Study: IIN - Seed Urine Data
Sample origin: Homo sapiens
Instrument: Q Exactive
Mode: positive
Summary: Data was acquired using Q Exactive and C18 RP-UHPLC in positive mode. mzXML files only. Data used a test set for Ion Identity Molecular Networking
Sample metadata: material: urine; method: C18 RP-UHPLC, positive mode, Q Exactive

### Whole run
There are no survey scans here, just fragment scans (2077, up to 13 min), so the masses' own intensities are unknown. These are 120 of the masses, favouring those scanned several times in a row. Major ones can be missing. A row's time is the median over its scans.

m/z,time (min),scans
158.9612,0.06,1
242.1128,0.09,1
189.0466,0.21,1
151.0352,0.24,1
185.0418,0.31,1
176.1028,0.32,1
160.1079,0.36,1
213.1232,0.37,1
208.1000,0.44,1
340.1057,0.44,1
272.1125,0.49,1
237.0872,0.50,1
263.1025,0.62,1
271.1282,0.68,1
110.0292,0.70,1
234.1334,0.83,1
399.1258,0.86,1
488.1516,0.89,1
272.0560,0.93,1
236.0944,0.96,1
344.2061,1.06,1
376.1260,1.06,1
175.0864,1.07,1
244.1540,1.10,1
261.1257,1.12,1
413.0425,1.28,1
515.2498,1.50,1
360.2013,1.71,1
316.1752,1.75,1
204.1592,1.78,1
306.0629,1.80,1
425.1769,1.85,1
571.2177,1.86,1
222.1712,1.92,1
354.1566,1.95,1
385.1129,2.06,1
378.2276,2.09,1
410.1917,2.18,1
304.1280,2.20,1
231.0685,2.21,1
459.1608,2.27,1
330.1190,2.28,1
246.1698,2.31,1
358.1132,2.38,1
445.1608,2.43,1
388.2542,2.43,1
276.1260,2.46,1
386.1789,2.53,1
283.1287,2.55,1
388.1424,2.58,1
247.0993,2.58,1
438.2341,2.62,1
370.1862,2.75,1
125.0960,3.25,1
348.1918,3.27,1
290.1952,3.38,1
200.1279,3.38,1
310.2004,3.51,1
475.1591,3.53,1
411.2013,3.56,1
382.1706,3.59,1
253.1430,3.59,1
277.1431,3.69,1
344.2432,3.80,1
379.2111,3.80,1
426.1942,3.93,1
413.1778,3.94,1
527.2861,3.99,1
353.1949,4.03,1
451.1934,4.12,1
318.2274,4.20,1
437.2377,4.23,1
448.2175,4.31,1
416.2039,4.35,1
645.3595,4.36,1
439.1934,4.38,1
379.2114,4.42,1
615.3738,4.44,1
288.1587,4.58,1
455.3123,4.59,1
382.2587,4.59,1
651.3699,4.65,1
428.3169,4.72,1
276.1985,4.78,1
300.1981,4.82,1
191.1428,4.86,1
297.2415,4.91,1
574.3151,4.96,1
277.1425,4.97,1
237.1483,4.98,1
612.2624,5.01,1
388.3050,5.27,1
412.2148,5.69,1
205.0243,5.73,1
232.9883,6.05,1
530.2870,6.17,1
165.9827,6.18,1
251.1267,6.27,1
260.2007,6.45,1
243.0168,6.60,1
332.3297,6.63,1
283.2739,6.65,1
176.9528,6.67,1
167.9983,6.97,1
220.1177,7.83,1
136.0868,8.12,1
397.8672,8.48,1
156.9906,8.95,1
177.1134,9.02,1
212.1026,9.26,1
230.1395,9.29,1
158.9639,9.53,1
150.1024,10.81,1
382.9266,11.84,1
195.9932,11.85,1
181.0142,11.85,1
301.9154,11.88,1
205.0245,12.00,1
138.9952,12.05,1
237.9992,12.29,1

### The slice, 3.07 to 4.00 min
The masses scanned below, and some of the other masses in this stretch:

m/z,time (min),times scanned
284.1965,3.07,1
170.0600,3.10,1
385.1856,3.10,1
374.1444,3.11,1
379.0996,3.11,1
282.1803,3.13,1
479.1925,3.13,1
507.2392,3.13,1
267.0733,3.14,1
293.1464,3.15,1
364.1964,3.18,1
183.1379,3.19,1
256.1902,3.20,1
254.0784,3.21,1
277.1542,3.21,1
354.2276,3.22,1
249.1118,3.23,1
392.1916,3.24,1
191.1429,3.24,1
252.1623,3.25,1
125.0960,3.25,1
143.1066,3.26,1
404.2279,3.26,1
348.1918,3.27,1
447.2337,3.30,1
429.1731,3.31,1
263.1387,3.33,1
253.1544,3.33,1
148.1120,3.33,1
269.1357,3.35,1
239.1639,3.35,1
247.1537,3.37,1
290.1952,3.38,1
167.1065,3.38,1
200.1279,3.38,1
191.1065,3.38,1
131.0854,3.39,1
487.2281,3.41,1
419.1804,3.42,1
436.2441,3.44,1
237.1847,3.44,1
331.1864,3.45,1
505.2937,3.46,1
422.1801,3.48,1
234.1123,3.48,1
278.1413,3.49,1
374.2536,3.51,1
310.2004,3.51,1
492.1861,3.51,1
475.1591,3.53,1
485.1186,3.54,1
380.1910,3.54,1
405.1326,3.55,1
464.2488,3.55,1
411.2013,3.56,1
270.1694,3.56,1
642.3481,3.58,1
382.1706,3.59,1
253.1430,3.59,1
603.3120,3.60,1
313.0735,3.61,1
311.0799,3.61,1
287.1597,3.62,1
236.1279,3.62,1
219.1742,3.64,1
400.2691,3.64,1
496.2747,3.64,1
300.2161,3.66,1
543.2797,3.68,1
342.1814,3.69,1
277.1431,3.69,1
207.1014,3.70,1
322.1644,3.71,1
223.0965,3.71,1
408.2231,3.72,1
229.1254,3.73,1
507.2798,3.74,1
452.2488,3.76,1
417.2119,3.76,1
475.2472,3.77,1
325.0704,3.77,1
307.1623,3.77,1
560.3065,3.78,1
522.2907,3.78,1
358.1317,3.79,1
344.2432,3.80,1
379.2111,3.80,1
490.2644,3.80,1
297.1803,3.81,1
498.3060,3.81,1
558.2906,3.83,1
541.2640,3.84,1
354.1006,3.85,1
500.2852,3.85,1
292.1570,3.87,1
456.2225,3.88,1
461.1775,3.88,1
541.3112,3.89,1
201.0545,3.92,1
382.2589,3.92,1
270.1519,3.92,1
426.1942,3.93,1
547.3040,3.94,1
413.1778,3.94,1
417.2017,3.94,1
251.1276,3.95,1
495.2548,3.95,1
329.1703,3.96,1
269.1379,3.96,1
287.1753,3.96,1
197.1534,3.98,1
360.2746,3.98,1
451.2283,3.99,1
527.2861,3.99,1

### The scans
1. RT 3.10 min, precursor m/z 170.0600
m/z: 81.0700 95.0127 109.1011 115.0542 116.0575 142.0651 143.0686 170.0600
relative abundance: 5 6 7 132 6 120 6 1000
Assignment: Composition C11H8NO+; not identified further. (p = 1.00).
Assigned peaks:
  170.0600 C11H8NO+ precursor
  142.0651 C10H8N+ (loss of CO)
  115.0542 C9H7+ (loss of C2HNO)

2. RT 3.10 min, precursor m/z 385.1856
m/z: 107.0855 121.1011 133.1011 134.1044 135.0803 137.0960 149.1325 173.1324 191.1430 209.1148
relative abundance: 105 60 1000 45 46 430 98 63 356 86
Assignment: C19H29O8+; most likely C19H28O8 as [M+H]+. No structure assigned. (p = 0.92). Class: Fatty Acyls.
Assigned peaks:
  191.1430 C13H19O+
  173.1324 C13H17+
  149.1325 C11H17+
  137.0960 C9H13O+
  135.0803 C9H11O+
  133.1011 C10H13+
  121.1011 C9H13+
  107.0855 C8H11+
Possible structures for C19H28O8 [M+H]+ (probability):
  CC1=CC(=O)CC(C)(C)C1C=CC(C)OC1OC(C(=O)O)C(O)C(O)C1O (in silico): 13%
  other: 87%

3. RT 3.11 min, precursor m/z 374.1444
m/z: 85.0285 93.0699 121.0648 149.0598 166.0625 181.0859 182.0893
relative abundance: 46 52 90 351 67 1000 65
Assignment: C16H24NO9+; most likely C16H20O9 as [M+NH4]+. No structure assigned. (p = 1.00). Class: Organooxygen compounds.
Assigned peaks:
  181.0859 C10H13O3+
  149.0598 C9H9O2+
  121.0648 C8H9O+
  93.0699 C7H9+
  85.0285 C4H5O2+

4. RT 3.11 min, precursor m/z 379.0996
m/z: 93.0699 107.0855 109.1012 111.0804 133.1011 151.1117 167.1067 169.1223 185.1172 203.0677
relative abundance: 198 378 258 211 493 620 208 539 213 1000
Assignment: Elutes with scan 3, and together they fit one molecule, C16H20O9, as [M+NH4]+ there and [M+Na]+ here. So this ion is probably C16H20NaO9+.
Assigned peaks:
  203.0677 C10H12NaO3+
  185.1172 C10H17O3+
  169.1223 C10H17O2+
  167.1067 C10H15O2+
  151.1117 C10H15O+
  133.1011 C10H13+
  111.0804 C7H11O+
  109.1012 C8H13+
  107.0855 C8H11+
  93.0699 C7H9+

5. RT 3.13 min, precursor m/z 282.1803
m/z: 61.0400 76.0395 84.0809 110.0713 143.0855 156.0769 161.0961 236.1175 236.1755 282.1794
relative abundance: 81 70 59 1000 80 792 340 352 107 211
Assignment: C14H24N3O3+; most likely C14H23N3O3 as [M+H]+. No structure assigned. (p = 0.76).
Assigned peaks:
  282.1794 C14H24N3O3+ precursor
  236.1755 C13H22N3O+ (loss of CH2O2)
  161.0961 C11H13O+
  156.0769 C6H10N3O2+
  143.0855 C11H11+
  110.0713 C5H8N3+
  84.0809 C5H10N+
  76.0395 C2H6NO2+

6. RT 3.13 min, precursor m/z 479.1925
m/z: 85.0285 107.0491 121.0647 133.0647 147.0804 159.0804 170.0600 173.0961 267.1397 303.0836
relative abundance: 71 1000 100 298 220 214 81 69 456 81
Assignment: C24H31O10+; most likely C24H30O10 as [M+H]+. No structure assigned. (p = 0.94). Class: Lignan glycosides.
Assigned peaks:
  173.0961 C12H13O+
  159.0804 C11H11O+
  147.0804 C10H11O+
  133.0647 C9H9O+
  121.0647 C8H9O+
  107.0491 C7H7O+
  85.0285 C4H5O2+
Possible structures for C24H30O10 [M+H]+ (probability):
  Enterodiol glucuronide, O=C(O)C1OC(Oc2cccc(CC(CO)C(CO)Cc3cccc(O)c3)c2)C(O)C(O)C1O: 11%
  other: 89%

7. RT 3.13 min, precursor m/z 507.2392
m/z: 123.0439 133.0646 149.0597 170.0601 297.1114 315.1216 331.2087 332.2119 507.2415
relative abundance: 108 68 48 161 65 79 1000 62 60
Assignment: Tentative composition C21H40NaO12+. This ion alone may not settle the call. (p = 0.72).
Assigned peaks:
  507.2415 C21H40NaO12+ precursor
  331.2087 C15H32NaO6+
  149.0597 C9H9O2+
  133.0646 C9H9O+
  123.0439 C7H7O2+

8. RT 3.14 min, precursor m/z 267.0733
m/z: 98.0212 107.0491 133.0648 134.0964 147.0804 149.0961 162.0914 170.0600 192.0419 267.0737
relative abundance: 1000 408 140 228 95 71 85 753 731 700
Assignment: C13H12N2NaO3+; most likely C13H12N2O3 as [M+Na]+. No structure assigned. (p = 0.95).
Assigned peaks:
  267.0737 C13H12N2NaO3+ precursor
  192.0419 C11H7NNaO+ (loss of C2H5NO2)
  170.0600 C11H8NO+ (loss of C2H4NNaO2)
  162.0914 C10H12NO+
  147.0804 C10H11O+
  133.0648 C9H9O+
  107.0491 C7H7O+
  98.0212 C2H5NNaO2+
Possible structures for C13H12N2O3 [M+Na]+ (probability):
  Indolyl-3-acryloylglycine, O=C(O)CNC(=O)C=Cc1c[nH]c2ccccc12: 18%
  2-[3-(1H-indol-2-yl)prop-2-enoylamino]acetic acid, O=C(O)CNC(=O)C=Cc1cc2ccccc2[nH]1: 18%
  other: 64%

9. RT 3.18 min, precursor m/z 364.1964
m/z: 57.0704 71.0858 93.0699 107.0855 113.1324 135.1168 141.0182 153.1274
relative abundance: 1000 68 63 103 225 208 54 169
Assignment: C16H30NO8+; most likely C16H26O8 as [M+NH4]+. No structure assigned. This scan alone may not settle the call. (p = 0.84).
Assigned peaks:
  153.1274 C10H17O+
  141.0182 C6H5O4+
  135.1168 C10H15+
  113.1324 C8H17+
  107.0855 C8H11+
  93.0699 C7H9+
  71.0858 C5H11+
  57.0704 C4H9+

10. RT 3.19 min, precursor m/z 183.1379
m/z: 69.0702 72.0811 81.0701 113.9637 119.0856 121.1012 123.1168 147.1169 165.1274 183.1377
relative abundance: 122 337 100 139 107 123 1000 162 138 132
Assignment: C11H19O2+; most likely C11H18O2 as [M+H]+. No structure assigned. (p = 0.77).
Assigned peaks:
  183.1377 C11H19O2+ precursor
  165.1274 C11H17O+ (loss of H2O)
  147.1169 C11H15+ (loss of 2 H2O)
  123.1168 C9H15+ (loss of C2H4O2)
  121.1012 C9H13+ (loss of C2H6O2)
  119.0856 C9H11+
  81.0701 C6H9+
  69.0702 C5H9+
Possible structures for C11H18O2 [M+H]+ (probability):
  CC1(C)CCCC2(C)OC(=O)CC12: 9%
  6-(3-hexenyl)tetrahydro-2H-pyran-2-one, CCC=CCCC1CCCC(=O)O1: 7%
  other: 84%

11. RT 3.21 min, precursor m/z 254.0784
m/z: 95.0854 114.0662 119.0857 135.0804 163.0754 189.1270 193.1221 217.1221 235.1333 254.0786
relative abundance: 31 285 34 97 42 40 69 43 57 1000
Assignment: Composition C13H13NNaO3+; not identified further. This ion alone may not settle the call.

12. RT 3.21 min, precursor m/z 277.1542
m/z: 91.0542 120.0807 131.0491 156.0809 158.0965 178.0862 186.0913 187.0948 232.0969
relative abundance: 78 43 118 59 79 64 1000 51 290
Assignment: Tentative composition C15H21N2O3+. This ion alone may not settle the call. (p = 0.68).
Assigned peaks:
  232.0969 C13H14NO3+ (loss of C2H7N)
  186.0913 C12H12NO+ (loss of C3H9NO2)
  178.0862 C10H12NO2+ (loss of C5H9NO)
  158.0965 C11H12N+
  156.0809 C11H10N+
  131.0491 C9H7O+
  120.0807 C8H10N+
  91.0542 C7H7+

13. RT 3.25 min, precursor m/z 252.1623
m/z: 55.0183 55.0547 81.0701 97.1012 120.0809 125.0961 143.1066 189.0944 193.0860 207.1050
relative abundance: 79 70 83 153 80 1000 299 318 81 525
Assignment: Losses from the precursor: C2H7N to 207.1050. Ranked ion formulas (unconfirmed): C11H26NO3S+ 0.69. The first would be C11H25NO3S as [M+H]+. If C11H26NO3S+: fragment formulas: 207.1050 C9H19O3S+, 189.0944 C9H17O2S+, 143.1066 C8H15O2+, 125.0961 C8H13O+, 120.0809 C8H10N+, 97.1012 C7H13+, 81.0701 C6H9+, 55.0547 C4H7+, 55.0183 C3H3O+.

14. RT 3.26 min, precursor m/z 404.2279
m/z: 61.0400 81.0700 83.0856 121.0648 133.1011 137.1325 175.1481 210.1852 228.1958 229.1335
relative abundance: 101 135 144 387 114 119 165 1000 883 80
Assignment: Tentative composition C19H34NO8+. (p = 0.56).
Assigned peaks:
  228.1958 C13H26NO2+
  210.1852 C13H24NO+
  175.1481 C13H19+
  137.1325 C10H17+
  133.1011 C10H13+
  121.0648 C8H9O+
  83.0856 C6H11+
  81.0700 C6H9+

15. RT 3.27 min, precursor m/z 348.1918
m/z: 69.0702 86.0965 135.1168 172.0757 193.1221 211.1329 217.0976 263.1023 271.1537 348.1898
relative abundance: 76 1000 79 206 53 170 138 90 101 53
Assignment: Ranked ion formulas (unconfirmed): C18H26N3O4+ 0.70. The first would be C18H25N3O4 as [M+H]+. If C18H26N3O4+: assigned ions: 263.1023 C13H15N2O4+, 217.0976 C12H13N2O2+, 211.1329 C12H19O3+, 193.1221 C12H17O2+, 172.0757 C11H10NO+, 135.1168 C10H15+, 86.0965 C5H12N+, 69.0702 C5H9+.

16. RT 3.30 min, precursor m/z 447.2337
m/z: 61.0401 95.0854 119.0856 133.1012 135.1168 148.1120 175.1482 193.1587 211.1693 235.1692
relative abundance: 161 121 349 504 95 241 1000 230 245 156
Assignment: Low-mass fragments fit 148.1120 C10H14N+, 135.1168 C10H15+, 133.1012 C10H13+, 119.0856 C9H11+, 95.0854 C7H11+. Ranked ion formulas (unconfirmed): C20H35N2O9+ 0.37; C21H39N2O4S2+ 0.10.

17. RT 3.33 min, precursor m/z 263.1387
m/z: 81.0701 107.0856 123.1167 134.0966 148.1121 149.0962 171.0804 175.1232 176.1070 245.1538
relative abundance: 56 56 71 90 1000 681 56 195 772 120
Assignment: Tentative composition C14H19N2O3+. The call may need more than this one scan. (p = 0.78).
Assigned peaks:
  176.1070 C11H14NO+ (loss of C3H5NO2)
  175.1232 C11H15N2+ (loss of C3H4O3)
  171.0804 C12H11O+ (loss of C2H8N2O2)
  149.0962 C10H13O+
  148.1121 C10H14N+
  134.0966 C9H12N+
  123.1167 C9H15+
  107.0856 C8H11+
  81.0701 C6H9+

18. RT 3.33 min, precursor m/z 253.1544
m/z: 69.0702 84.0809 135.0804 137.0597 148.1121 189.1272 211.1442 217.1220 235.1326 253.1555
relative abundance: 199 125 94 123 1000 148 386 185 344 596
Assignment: Tentative composition C13H21N2O3+. The call may need more than this one scan. (p = 0.69).
Assigned peaks:
  253.1555 C13H21N2O3+ precursor
  211.1442 C11H19N2O2+ (loss of C2H2O)
  148.1121 C10H14N+
  137.0597 C8H9O2+
  135.0804 C9H11O+
  84.0809 C5H10N+
  69.0702 C5H9+

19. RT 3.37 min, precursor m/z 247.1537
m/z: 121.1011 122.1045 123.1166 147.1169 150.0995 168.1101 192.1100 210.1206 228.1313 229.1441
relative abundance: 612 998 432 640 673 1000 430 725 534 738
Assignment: C12H23O5+; most likely C12H22O5 as [M+H]+. No structure assigned. (p = 0.97).
Assigned peaks:
  229.1441 C12H21O4+ (loss of H2O)
  147.1169 C11H15+
  123.1166 C9H15+
  121.1011 C9H13+

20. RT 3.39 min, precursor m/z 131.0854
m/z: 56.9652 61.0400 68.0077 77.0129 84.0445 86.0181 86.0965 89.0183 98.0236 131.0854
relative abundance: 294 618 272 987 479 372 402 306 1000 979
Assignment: No annotation.

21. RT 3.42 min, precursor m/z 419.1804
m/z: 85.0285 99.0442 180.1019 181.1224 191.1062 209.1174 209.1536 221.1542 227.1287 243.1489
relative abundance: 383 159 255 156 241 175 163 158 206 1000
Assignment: Losses from the precursor: C6H8O6 to 243.1489. Ranked ion formulas (unconfirmed): C21H27N2O7+ 0.63. The first would be C21H26N2O7 as [M+H]+. If C21H27N2O7+: fragment formulas: 243.1489 C15H19N2O+, 227.1287 C12H19O4+, 221.1542 C14H21O2+, 209.1536 C13H21O2+, 209.1174 C12H17O3+, 191.1062 C12H15O2+, 181.1224 C11H17O2+, 180.1019 C10H14NO2+, 99.0442 C5H7O2+, 85.0285 C4H5O2+.

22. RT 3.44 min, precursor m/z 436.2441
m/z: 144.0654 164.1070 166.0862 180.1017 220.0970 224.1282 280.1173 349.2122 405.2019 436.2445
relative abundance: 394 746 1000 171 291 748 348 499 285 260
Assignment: Losses from the precursor: CH5N to 405.2019. Ranked ion formulas (unconfirmed): C22H34N3O6+ 0.81. The first would be C22H33N3O6 as [M+H]+. If C22H34N3O6+: peaks explained: 405.2019 C21H29N2O6+, 349.2122 C19H29N2O4+, 280.1173 C14H18NO5+, 224.1282 C12H18NO3+, 220.0970 C12H14NO3+, 180.1017 C10H14NO2+, 166.0862 C9H12NO2+, 164.1070 C10H14NO+, 144.0654 C6H10NO3+.

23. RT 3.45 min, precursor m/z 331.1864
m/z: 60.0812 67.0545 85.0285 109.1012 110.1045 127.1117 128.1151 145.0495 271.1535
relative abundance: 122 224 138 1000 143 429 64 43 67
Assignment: Tentative composition C15H27N2O6+. (p = 0.71).
Assigned peaks:
  271.1535 C14H23O5+ (loss of CH4N2O)
  145.0495 C6H9O4+
  127.1117 C8H15O+
  109.1012 C8H13+
  85.0285 C4H5O2+
  67.0545 C5H7+
  60.0812 C3H10N+

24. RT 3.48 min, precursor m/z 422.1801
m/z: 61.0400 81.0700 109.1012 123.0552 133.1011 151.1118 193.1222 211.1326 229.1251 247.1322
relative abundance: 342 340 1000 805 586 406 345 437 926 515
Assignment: Tentative composition C21H28NO8+. This ion alone may not settle the call. (p = 0.67).
Assigned peaks:
  247.1322 C15H19O3+
  211.1326 C12H19O3+
  193.1222 C12H17O2+
  151.1118 C10H15O+
  133.1011 C10H13+
  109.1012 C8H13+
  81.0700 C6H9+

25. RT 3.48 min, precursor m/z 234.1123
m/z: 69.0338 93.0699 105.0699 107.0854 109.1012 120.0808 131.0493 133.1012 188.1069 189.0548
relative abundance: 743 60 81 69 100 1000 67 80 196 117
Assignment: Tentatively 2-[[(E)-but-2-enoyl]amino]-3-phenylpropanoic acid, CC=CC(=O)NC(Cc1ccccc1)C(=O)O (C13H15NO3, [M+H]+). (p = 0.53). Class: Carboxylic acids and derivatives.
Assigned peaks:
  189.0548 C11H9O3+ (loss of C2H7N)
  188.1069 C12H14NO+ (loss of CH2O2)
  133.1012 C10H13+
  131.0493 C9H7O+
  120.0808 C8H10N+
  109.1012 C8H13+
  107.0854 C8H11+
  105.0699 C8H9+
  93.0699 C7H9+
  69.0338 C4H5O+
Possible structures for C13H15NO3 [M+H]+ (probability):
  2-[[(E)-but-2-enoyl]amino]-3-phenylpropanoic acid, CC=CC(=O)NC(Cc1ccccc1)C(=O)O: 53%
  2-(cyclopropanecarbonylamino)-3-phenylpropanoic acid, O=C(NC(Cc1ccccc1)C(=O)O)C1CC1: 6%
  2-(2-methylprop-2-enoylamino)-3-phenylpropanoic acid, C=C(C)C(=O)NC(Cc1ccccc1)C(=O)O: 4%
  other: 37%

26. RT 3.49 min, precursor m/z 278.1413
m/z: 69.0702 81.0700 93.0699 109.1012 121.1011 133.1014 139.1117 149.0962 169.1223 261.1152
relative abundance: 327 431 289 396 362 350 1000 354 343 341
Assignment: C12H24NO4S+; most likely C12H23NO4S as [M+H]+. No structure assigned. (p = 0.89). Class: Carboxylic acids and derivatives. This scan alone may not settle the call.
Assigned peaks:
  261.1152 C12H21O4S+ (loss of NH3)
  169.1223 C10H17O2+
  149.0962 C10H13O+
  139.1117 C9H15O+
  133.1014 C10H13+
  121.1011 C9H13+
  109.1012 C8H13+
  93.0699 C7H9+
  81.0700 C6H9+
  69.0702 C5H9+

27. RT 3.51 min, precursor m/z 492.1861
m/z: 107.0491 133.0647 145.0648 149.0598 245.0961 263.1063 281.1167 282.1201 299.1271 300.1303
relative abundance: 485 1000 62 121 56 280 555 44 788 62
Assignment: Tentatively Enterolactone 3''-glucuronide, O=C1OCC(Cc2cccc(OC3OC(C(=O)O)C(O)C(O)C3O)c2)C1Cc1cccc(O)c1 or a related isomer (C24H26O10, [M+NH4]+). (p = 0.52). Class: Lignan glycosides.
Assigned peaks:
  299.1271 C18H19O4+
  281.1167 C18H17O3+
  263.1063 C18H15O2+
  245.0961 C18H13O+
  149.0598 C9H9O2+
  145.0648 C10H9O+
  133.0647 C9H9O+
  107.0491 C7H7O+
Possible structures for C24H26O10 [M+NH4]+ (probability):
  Enterolactone 3''-glucuronide, O=C1OCC(Cc2cccc(OC3OC(C(=O)O)C(O)C(O)C3O)c2)C1Cc1cccc(O)c1: 26%
  Enterolactone 3'-glucuronide, O=C1OCC(Cc2cccc(O)c2)C1Cc1cccc(OC2OC(C(=O)O)C(O)C(O)C2O)c1: 24%
  other: 50%

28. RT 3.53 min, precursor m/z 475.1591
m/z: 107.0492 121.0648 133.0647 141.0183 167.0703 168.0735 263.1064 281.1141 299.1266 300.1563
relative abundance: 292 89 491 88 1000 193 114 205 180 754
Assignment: Appears at about the same time as scan 27, and together they fit one molecule, C24H26O10, as [M+NH4]+ there and [M+H]+ here. That would make the ion C24H27O10+.
Assigned peaks:
  299.1266 C18H19O4+
  263.1064 C18H15O2+
  167.0703 C9H11O3+
  141.0183 C6H5O4+
  133.0647 C9H9O+
  121.0648 C8H9O+
  107.0492 C7H7O+
Possible structures for C24H26O10 [M+H]+ (probability):
  Enterolactone 3''-glucuronide, O=C1OCC(Cc2cccc(OC3OC(C(=O)O)C(O)C(O)C3O)c2)C1Cc1cccc(O)c1: 33%
  Enterolactone 3'-glucuronide, O=C1OCC(Cc2cccc(O)c2)C1Cc1cccc(OC2OC(C(=O)O)C(O)C(O)C2O)c1: 29%
  other: 38%

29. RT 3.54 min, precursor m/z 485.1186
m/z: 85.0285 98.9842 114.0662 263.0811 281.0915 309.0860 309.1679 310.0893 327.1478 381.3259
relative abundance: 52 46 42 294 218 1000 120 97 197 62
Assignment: C23H21N2O10+; most likely C23H20N2O10 as [M+H]+. No structure assigned. (p = 0.73).
Assigned peaks:
  309.0860 C17H13N2O4+
  281.0915 C16H13N2O3+
  263.0811 C16H11N2O2+
  85.0285 C4H5O2+
Possible structures for C23H20N2O10 [M+H]+ (probability):
  O=C(OC1OC(C(=O)O)C(O)C(O)C1O)c1cc2c([nH]c3ccccc32)c(-c2ccc(CO)o2)n1 (in silico): 13%
  O=C(O)c1cc2c3ccccc3n(C3OC(C(=O)O)C(O)C(O)C3O)c2c(-c2ccc(CO)o2)n1 (in silico): 3%
  other: 84%

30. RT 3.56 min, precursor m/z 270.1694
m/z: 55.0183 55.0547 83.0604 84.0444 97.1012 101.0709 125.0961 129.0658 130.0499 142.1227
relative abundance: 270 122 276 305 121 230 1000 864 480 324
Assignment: Tentative composition C14H24NO4+. (p = 0.67).
Assigned peaks:
  142.1227 C8H16NO+
  130.0499 C5H8NO3+
  125.0961 C8H13O+
  97.1012 C7H13+
  84.0444 C4H6NO+
  55.0547 C4H7+
  55.0183 C3H3O+

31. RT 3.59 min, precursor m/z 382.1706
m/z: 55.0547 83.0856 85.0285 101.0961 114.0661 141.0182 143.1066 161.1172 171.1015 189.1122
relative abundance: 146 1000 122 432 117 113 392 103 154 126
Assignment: Ranked ion formulas (unconfirmed): C15H28NO10+ 0.75. The first would be C15H24O10 as [M+NH4]+. If C15H28NO10+: assigned ions: 189.1122 C9H17O4+, 171.1015 C9H15O3+, 161.1172 C8H17O3+, 143.1066 C8H15O2+, 141.0182 C6H5O4+, 101.0961 C6H13O+, 85.0285 C4H5O2+, 83.0856 C6H11+, 55.0547 C4H7+.

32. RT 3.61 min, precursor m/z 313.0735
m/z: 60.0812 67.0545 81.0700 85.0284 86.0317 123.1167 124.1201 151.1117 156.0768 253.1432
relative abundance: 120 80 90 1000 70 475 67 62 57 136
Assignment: Low-mass fragments fit 156.0768 C6H10N3O2+, 151.1117 C10H15O+, 123.1167 C9H15+, 85.0284 C4H5O2+, 81.0700 C6H9+, 67.0545 C5H7+, 60.0812 C3H10N+. Often a marker: 85.0284 (the acylcarnitine marker); isomers are possible.

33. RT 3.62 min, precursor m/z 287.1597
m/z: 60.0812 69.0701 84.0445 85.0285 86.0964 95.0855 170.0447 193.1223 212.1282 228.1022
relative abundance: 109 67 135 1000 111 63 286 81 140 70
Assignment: Losses from the precursor: C2H5NO2 to 212.1282. Low-mass fragments fit 95.0855 C7H11+, 86.0964 C5H12N+, 85.0285 C4H5O2+, 84.0445 C4H6NO+, 69.0701 C5H9+, 60.0812 C3H10N+. Often a marker: 85.0285 (the acylcarnitine marker); isomers are possible. Ranked ion formulas (unconfirmed): C13H23N2O5+ 0.44.

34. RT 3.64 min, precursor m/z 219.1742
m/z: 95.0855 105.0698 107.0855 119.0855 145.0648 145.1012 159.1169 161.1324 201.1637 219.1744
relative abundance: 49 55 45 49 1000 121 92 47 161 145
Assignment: Composition C15H23O+; not identified further. Much of the strong signal is not assigned to this ion.

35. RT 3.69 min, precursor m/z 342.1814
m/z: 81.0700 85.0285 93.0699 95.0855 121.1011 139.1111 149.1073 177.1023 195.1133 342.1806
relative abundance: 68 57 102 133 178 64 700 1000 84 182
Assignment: Low-mass fragments fit 149.1073 C9H13N2+, 121.1011 C9H13+, 95.0855 C7H11+, 93.0699 C7H9+, 85.0285 C4H5O2+, 81.0700 C6H9+. Ranked ion formulas (unconfirmed): C19H24N3O3+ 0.50.

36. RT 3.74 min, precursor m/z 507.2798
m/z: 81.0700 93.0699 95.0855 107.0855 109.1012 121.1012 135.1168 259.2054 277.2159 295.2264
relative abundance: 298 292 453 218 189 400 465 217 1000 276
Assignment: C24H43O11+; most likely C24H42O11 as [M+H]+. No structure assigned. (p = 0.81).
Assigned peaks:
  295.2264 C18H31O3+
  277.2159 C18H29O2+
  259.2054 C18H27O+
  135.1168 C10H15+
  121.1012 C9H13+
  109.1012 C8H13+
  107.0855 C8H11+
  95.0855 C7H11+
  93.0699 C7H9+
  81.0700 C6H9+

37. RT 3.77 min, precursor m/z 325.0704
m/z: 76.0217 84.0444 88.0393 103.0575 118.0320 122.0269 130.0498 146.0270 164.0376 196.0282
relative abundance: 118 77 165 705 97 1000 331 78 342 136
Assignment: Tentatively CSCCCCNC(=S)SCC(NC(C)=O)C(=O)O (C11H20N2O3S3, [M+H]+). (p = 0.64). Class: Carboxylic acids and derivatives.
Assigned peaks:
  196.0282 C6H14NS3+
  164.0376 C5H10NO3S+
  146.0270 C5H8NO2S+
  130.0498 C5H8NO3+
  122.0269 C3H8NO2S+
  118.0320 C4H8NOS+
  103.0575 C5H11S+
  88.0393 C3H6NO2+
  84.0444 C4H6NO+
  76.0217 C2H6NS+
Possible structures for C11H20N2O3S3 [M+H]+ (probability):
  CSCCCCNC(=S)SCC(NC(C)=O)C(=O)O: 64%
  other: 36%

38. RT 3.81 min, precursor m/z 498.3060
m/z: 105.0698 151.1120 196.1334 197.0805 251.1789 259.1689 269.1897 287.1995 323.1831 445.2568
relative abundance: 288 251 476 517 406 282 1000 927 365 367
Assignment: Tentative composition C26H44NO8+. (p = 0.61).
Assigned peaks:
  445.2568 C26H37O6+ (loss of 2 H2O + NH3)
  287.1995 C19H27O2+
  269.1897 C19H25O+
  259.1689 C17H23O2+
  251.1789 C19H23+
  197.0805 C10H13O4+
  196.1334 C11H18NO2+
  151.1120 C10H15O+
  105.0698 C8H9+

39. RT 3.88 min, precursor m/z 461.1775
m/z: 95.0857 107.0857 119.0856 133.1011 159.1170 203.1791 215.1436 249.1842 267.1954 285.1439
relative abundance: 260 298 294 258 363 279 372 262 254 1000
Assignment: Tentative composition C22H30NaO9+. This scan alone may not settle the call. (p = 0.78).
Assigned peaks:
  267.1954 C16H27O3+
  249.1842 C16H25O2+
  215.1436 C15H19O+
  203.1791 C15H23+
  159.1170 C12H15+
  133.1011 C10H13+
  119.0856 C9H11+
  107.0857 C8H11+
  95.0857 C7H11+

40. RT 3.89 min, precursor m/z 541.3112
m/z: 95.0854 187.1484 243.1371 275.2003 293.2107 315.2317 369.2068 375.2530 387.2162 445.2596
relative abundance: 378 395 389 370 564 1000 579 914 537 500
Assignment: Tentative composition C27H45N2O9+. This ion alone may not settle the call. (p = 0.79).
Assigned peaks:
  445.2596 C26H37O6+
  375.2530 C23H35O4+
  315.2317 C21H31O2+
  293.2107 C18H29O3+
  275.2003 C18H27O2+
  243.1371 C16H19O2+
  187.1484 C14H19+
  95.0854 C7H11+

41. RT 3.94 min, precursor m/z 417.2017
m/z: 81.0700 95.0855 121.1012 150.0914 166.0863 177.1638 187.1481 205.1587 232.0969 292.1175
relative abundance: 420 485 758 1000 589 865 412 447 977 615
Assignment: Ranked ion formulas (unconfirmed): C22H29N2O6+ 0.61. The first would be C22H28N2O6 as [M+H]+. If C22H29N2O6+: assigned product ions: 292.1175 C15H18NO5+, 232.0969 C13H14NO3+, 205.1587 C14H21O+, 187.1481 C14H19+, 177.1638 C13H21+, 166.0863 C9H12NO2+, 150.0914 C9H12NO+, 121.1012 C9H13+, 95.0855 C7H11+, 81.0700 C6H9+.

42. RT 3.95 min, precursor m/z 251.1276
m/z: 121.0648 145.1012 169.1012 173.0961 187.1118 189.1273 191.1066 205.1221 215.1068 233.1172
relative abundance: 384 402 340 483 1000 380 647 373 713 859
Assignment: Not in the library, but it fragments like Damsin (C=C1C(=O)OC2C1CCC(C)C1CCC(=O)C12C) offset by +1.9793 = +O -CH2. Ion C14H19O4+, neutral C14H18O4. The scaffold is a hypothesis.
Assigned peaks:
  233.1172 C14H17O3+ (loss of H2O)
  215.1068 C14H15O2+ (loss of 2 H2O)
  205.1221 C13H17O2+ (loss of CH2O2)
  191.1066 C12H15O2+ (loss of C2H4O2)
  189.1273 C13H17O+ (loss of CH2O3)
  187.1118 C13H15O+ (loss of CH2O2 + H2O)
  173.0961 C12H13O+ (loss of C2H6O3)
  169.1012 C13H13+
  145.1012 C11H13+
  121.0648 C8H9O+

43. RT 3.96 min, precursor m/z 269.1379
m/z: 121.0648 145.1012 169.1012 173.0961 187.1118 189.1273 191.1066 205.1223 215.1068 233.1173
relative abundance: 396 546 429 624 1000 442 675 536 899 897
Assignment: Level 3: related to the [M+H]+ ion of 5,8-Dihydroxy-3,5,8-trimethyl-4a,5,6,7,7a,8,9,9a-octahydroazuleno[6,5-b]furan-2(4H)-one, CC1=C2CC3C(CCC3(C)O)C(C)(O)CC2OC1=O, with +O -CH2 (+1.9793 Da). So [M+H]+ of C14H20O5. The scaffold is a hypothesis.
Assigned peaks:
  233.1173 C14H17O3+ (loss of 2 H2O)
  215.1068 C14H15O2+ (loss of 3 H2O)
  205.1223 C13H17O2+ (loss of CH2O2 + H2O)
  191.1066 C12H15O2+ (loss of C2H6O3)
  189.1273 C13H17O+ (loss of CH4O4)
  187.1118 C13H15O+
  173.0961 C12H13O+
  145.1012 C11H13+
  121.0648 C8H9O+

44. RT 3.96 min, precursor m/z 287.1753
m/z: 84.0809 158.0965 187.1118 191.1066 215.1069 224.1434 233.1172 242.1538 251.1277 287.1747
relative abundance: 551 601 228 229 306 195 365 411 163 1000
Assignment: Tentative composition C17H23N2O2+. (p = 0.63).
Assigned peaks:
  287.1747 C17H23N2O2+ precursor
  242.1538 C16H20NO+ (loss of CH3NO)
  224.1434 C16H18N+ (loss of CH5NO2)
  215.1069 C14H15O2+ (loss of C3H8N2)
  191.1066 C12H15O2+ (loss of C5H8N2)
  187.1118 C13H15O+
  158.0965 C11H12N+
  84.0809 C5H10N+

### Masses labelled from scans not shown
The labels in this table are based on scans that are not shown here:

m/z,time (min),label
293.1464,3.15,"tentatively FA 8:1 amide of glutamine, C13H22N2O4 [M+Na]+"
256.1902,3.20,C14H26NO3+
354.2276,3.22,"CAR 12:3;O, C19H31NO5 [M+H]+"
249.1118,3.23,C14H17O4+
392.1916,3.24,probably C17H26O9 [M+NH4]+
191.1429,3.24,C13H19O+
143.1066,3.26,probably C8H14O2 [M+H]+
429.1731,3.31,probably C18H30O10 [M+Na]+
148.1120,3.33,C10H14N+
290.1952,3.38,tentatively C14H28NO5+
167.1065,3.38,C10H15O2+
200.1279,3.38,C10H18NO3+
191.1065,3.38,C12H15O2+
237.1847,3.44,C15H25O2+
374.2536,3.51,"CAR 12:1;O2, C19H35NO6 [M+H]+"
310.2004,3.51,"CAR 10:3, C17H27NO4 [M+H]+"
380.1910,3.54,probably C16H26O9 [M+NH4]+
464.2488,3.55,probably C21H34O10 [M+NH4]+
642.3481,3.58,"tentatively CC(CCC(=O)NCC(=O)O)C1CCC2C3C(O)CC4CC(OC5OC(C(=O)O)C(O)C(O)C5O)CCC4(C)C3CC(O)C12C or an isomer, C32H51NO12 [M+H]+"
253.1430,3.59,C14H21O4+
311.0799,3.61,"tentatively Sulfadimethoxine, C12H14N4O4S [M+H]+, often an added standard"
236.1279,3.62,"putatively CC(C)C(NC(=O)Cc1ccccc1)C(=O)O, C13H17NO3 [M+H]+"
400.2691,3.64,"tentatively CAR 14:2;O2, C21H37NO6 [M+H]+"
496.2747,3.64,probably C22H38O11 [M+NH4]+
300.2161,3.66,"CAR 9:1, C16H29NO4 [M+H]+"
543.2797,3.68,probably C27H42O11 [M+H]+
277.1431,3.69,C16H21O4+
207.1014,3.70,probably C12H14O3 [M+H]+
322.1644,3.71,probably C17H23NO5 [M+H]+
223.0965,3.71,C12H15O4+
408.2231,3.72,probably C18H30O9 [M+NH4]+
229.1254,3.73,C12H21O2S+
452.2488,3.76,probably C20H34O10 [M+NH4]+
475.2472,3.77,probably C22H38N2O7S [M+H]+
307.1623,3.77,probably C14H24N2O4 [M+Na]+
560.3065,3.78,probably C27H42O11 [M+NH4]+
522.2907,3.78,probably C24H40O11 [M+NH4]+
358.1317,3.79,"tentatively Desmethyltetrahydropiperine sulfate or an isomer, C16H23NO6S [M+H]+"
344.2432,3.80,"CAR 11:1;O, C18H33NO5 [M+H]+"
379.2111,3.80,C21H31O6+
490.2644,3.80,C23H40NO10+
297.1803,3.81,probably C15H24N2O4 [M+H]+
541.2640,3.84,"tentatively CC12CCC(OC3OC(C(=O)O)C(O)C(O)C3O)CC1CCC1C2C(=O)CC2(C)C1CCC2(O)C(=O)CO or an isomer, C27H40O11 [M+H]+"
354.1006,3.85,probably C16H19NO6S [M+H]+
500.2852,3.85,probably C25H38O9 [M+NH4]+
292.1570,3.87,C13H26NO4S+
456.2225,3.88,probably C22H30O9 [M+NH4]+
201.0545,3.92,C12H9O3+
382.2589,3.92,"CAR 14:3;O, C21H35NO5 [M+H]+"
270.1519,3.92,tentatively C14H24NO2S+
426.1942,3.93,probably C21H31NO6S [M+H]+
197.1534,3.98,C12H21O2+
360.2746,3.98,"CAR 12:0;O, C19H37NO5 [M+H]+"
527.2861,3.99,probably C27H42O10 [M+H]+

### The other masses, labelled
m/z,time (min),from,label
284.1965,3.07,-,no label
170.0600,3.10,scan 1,C11H8NO+
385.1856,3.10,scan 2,probably C19H28O8 [M+H]+
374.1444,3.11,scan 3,probably C16H20O9 [M+NH4]+
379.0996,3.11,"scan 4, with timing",probably [M+Na]+ of the molecule that gives 374.1444 (C16H20O9)
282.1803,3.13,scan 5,probably C14H23N3O3 [M+H]+
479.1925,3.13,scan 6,probably C24H30O10 [M+H]+
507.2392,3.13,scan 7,tentatively C21H40NaO12+
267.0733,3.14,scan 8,probably C13H12N2O3 [M+Na]+
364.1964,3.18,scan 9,probably C16H26O8 [M+NH4]+
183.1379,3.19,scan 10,probably C11H18O2 [M+H]+
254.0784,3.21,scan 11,probably C13H13NNaO3+
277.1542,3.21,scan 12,tentatively C15H21N2O3+
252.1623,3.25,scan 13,no label
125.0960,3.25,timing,probably [M+H-H2O]+ of the molecule that gives 143.1066 (C8H14O2)
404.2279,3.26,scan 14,tentatively C19H34NO8+
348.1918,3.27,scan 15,no label
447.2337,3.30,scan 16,no label
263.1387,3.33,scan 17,tentatively C14H19N2O3+
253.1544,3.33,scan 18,tentatively C13H21N2O3+
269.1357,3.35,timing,probably [M+Na]+ of the molecule that gives 247.1537 (C12H22O5)
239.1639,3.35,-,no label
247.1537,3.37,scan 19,probably C12H22O5 [M+H]+
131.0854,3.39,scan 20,no label
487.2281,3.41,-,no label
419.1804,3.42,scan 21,no label
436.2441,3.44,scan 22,no label
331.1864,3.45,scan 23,tentatively C15H27N2O6+
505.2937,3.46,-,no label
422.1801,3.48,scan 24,tentatively C21H28NO8+
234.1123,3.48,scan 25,"tentatively 2-[[(E)-but-2-enoyl]amino]-3-phenylpropanoic acid, C13H15NO3 [M+H]+"
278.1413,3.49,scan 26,probably C12H23NO4S [M+H]+
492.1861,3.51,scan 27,"tentatively Enterolactone 3''-glucuronide or an isomer, C24H26O10 [M+NH4]+"
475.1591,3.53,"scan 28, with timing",probably [M+H]+ of the molecule that gives 492.1861 (tentatively Enterolactone 3''-glucuronide or an isomer)
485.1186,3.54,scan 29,probably C23H20N2O10 [M+H]+
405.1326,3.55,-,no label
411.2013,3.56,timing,probably [M+H-2H2O]+ of the molecule that gives 464.2488 (C21H34O10)
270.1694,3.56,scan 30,tentatively C14H24NO4+
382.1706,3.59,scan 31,no label
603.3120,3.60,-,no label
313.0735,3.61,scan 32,no label
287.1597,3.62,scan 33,no label
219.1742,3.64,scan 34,probably C15H23O+ (the spectrum may be mixed)
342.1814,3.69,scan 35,no label
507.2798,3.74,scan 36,probably C24H42O11 [M+H]+
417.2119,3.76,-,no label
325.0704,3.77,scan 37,"tentatively CSCCCCNC(=S)SCC(NC(C)=O)C(=O)O, C11H20N2O3S3 [M+H]+"
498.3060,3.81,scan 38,tentatively C26H44NO8+
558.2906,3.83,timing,probably [M+NH4]+ of the molecule that gives 541.2640 (C27H40O11)
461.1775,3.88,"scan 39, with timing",probably [M+Na]+ of the molecule that gives 456.2225 (C22H30O9)
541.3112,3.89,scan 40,tentatively C27H45N2O9+
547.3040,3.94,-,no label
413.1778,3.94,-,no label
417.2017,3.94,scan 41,no label
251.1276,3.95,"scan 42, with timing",probably [M+H-H2O]+ of the molecule that gives 269.1379 (C14H20O5)
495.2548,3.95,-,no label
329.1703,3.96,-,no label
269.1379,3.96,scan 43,probably C14H20O5 [M+H]+
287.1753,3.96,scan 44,tentatively C17H23N2O2+
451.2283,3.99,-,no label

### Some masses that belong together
- At 3.11 min, 2 masses probably come from one molecule, C16H20O9: 374.1444 [M+NH4]+ and 379.0996 [M+Na]+.
- At 3.26 min, 2 masses probably come from one molecule, C8H14O2: 143.1066 [M+H]+ and 125.0960 [M+H-H2O]+.
- At 3.37 min, 2 masses probably come from one molecule, C12H22O5: 247.1537 [M+H]+ and 269.1357 [M+Na]+.
- At 3.51 min, 2 masses probably come from one molecule, tentatively Enterolactone 3''-glucuronide or an isomer (C24H26O10): 492.1861 [M+NH4]+ and 475.1591 [M+H]+.
- At 3.55 min, 2 masses probably come from one molecule, C21H34O10: 464.2488 [M+NH4]+ and 411.2013 [M+H-2H2O]+.
- At 3.84 min, 2 masses probably come from one molecule, tentatively CC12CCC(OC3OC(C(=O)O)C(O)C(O)C3O)CC1CCC1C2C(=O)CC2(C)C1CCC2(O)C(=O)CO or an isomer (C27H40O11): 541.2640 [M+H]+ and 558.2906 [M+NH4]+.
- At 3.88 min, 2 masses probably come from one molecule, C22H30O9: 456.2225 [M+NH4]+ and 461.1775 [M+Na]+.
- At 3.96 min, 2 masses probably come from one molecule, C14H20O5: 269.1379 [M+H]+ and 251.1276 [M+H-H2O]+.